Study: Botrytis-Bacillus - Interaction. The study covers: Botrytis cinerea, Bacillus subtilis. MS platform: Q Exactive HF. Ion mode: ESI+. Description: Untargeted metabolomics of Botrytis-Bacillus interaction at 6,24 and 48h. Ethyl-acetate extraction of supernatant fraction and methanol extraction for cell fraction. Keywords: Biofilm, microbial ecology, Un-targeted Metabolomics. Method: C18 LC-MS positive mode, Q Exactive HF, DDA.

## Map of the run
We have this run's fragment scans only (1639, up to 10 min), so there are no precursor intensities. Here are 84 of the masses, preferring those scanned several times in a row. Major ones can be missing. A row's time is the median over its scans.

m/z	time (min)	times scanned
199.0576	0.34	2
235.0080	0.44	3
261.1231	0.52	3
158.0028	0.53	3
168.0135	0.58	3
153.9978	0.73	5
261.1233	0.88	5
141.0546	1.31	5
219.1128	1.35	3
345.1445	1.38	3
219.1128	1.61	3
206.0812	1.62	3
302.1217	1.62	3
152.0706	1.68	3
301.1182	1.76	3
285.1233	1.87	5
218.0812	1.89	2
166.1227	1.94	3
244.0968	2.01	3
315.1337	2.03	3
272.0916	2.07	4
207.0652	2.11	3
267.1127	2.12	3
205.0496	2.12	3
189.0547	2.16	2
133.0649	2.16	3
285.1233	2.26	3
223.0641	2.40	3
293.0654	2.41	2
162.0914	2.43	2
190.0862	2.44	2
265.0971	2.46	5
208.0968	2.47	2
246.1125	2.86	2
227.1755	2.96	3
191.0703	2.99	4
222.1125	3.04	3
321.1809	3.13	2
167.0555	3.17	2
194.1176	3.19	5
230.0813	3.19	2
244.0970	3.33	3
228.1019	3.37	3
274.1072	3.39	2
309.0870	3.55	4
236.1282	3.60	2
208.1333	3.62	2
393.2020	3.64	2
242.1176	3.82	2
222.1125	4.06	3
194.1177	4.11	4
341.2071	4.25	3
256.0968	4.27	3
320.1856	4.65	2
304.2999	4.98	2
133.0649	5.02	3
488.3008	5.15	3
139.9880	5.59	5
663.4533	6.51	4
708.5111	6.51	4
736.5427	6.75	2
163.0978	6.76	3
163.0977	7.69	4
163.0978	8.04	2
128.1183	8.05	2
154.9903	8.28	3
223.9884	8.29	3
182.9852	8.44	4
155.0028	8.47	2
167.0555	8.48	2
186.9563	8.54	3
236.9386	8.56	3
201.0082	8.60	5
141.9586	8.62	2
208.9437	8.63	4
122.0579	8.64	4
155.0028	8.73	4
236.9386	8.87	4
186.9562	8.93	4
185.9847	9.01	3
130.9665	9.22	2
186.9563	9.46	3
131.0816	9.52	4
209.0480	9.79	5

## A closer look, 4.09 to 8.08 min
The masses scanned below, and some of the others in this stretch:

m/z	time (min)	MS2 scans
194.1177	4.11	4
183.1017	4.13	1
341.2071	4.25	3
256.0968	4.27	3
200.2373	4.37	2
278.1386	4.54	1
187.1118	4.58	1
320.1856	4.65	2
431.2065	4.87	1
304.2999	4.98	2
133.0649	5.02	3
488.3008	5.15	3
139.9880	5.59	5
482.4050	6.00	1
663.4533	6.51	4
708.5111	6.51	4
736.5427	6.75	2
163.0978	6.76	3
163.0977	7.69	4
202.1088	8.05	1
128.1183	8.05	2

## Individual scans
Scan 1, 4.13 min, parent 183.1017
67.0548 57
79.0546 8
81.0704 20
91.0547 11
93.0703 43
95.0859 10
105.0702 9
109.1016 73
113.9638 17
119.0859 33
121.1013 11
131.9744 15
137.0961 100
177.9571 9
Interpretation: Likely formula C10H14O3 ([M+H]+, ion C10H15O3+).
Fragment ions: 67.0548: C5H7+ (loss of C5H8O3); 79.0546: C6H7+ (loss of C4H8O3); 81.0704: C6H9+ (loss of C4H6O3); 91.0547: C7H7+ (loss of C3H8O3); 93.0703: C7H9+ (loss of C3H6O3); 95.0859: C7H11+ (loss of C3H4O3); 105.0702: C8H9+ (loss of C2H6O3); 109.1016: C8H13+ (loss of C2H2O3); 119.0859: C9H11+ (loss of CH2O2 + H2O); 121.1013: C9H13+ (loss of CH2O3); 137.0961: C9H13O+ (loss of CH2O2)

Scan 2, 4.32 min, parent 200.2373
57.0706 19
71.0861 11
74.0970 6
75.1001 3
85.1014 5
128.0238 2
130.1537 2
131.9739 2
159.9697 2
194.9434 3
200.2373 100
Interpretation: Ion formula C13H30N+; adduct and structure open. Class: Organonitrogen compounds.
Fragment ions: 57.0706: C4H9+ (loss of C9H21N); 71.0861: C5H11+ (loss of C8H19N); 74.0970: C4H12N+ (loss of C9H18); 85.1014: C6H13+ (loss of C7H17N); 200.2373: C13H30N+ precursor

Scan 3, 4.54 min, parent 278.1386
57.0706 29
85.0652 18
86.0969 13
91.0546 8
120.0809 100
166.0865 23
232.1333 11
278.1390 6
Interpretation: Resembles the [M+H]+ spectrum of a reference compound (CCCC=CC(=O)NC(Cc1ccccc1)C(=O)O, m/z 262.1438); the precursor differs by +O. 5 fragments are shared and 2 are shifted. So [M+H]+ of C15H19NO4. Most simply an extra oxygen (hydroxylated or oxidized form), position undetermined. The formula is firmer than the structure.
Fragment ions: 57.0706: C4H9+; 85.0652: C5H9O+ (loss of C10H11NO3); 86.0969: C5H12N+ (loss of C10H8O4); 91.0546: C7H7+ (loss of C8H13NO4); 120.0809: C8H10N+ (loss of C7H10O4); 166.0865: C9H12NO2+ (loss of C6H8O2); 232.1333: C14H18NO2+ (loss of CH2O2); 278.1390: C15H20NO4+ precursor

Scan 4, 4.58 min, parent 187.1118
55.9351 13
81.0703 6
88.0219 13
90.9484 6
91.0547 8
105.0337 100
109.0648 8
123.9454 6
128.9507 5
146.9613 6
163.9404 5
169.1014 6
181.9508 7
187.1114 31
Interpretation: Ion formula C13H15O+; adduct and structure open.
Fragment ions: 81.0703: C6H9+ (loss of C7H6O); 91.0547: C7H7+ (loss of C6H8O); 105.0337: C7H5O+ (loss of C6H10); 109.0648: C7H9O+ (loss of C6H6); 169.1014: C13H13+ (loss of H2O); 187.1114: C13H15O+ precursor

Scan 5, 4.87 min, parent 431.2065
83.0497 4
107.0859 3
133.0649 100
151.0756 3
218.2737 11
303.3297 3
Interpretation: Likely formula C24H30O7 ([M+H]+, ion C24H31O7+). Class: Benzene and substituted derivatives.
Fragment ions: 133.0649: C9H9O+

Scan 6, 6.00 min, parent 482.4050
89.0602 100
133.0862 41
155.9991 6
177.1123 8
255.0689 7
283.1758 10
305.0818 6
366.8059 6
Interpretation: Likely formula C25H52O7 ([M+NH4]+, ion C25H56NO7+). Class: Organooxygen compounds.
Fragment ions: 283.1758: C12H27O7+ (loss of C13H29N)
Chance of each structure for C25H52O7 [M+NH4]+: CCCCCCCCCCCCCOCCOCCOCCOCCOCCOCCO, p=28%; CCCCCCCCCCCC(C)OCCOCCOCCOCCOCCOCCO (in silico), p=6%; none of these, p=66%

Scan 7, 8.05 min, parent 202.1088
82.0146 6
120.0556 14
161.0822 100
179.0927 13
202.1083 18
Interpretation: Ion formula C10H12N5+; adduct and structure open.
Fragment ions: 120.0556: C6H6N3+ (loss of C4H6N2); 161.0822: C8H9N4+ (loss of C2H3N); 202.1083: C10H12N5+ precursor

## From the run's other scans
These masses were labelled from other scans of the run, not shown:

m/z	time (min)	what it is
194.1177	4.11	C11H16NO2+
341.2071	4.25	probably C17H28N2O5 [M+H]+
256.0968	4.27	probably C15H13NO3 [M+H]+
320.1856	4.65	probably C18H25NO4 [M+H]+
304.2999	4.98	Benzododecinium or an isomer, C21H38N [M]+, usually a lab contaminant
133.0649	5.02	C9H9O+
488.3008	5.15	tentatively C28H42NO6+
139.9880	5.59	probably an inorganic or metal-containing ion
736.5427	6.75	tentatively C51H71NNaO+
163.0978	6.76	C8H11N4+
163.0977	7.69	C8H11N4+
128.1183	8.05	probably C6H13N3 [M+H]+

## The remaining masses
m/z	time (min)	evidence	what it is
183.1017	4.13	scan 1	probably C10H14O3 [M+H]+
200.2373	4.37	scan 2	C13H30N+
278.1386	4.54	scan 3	probably C15H19NO4 [M+H]+
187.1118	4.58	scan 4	C13H15O+
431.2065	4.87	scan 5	probably C24H30O7 [M+H]+
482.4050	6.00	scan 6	probably C25H52O7 [M+NH4]+
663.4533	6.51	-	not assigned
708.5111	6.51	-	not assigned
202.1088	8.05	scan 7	C10H12N5+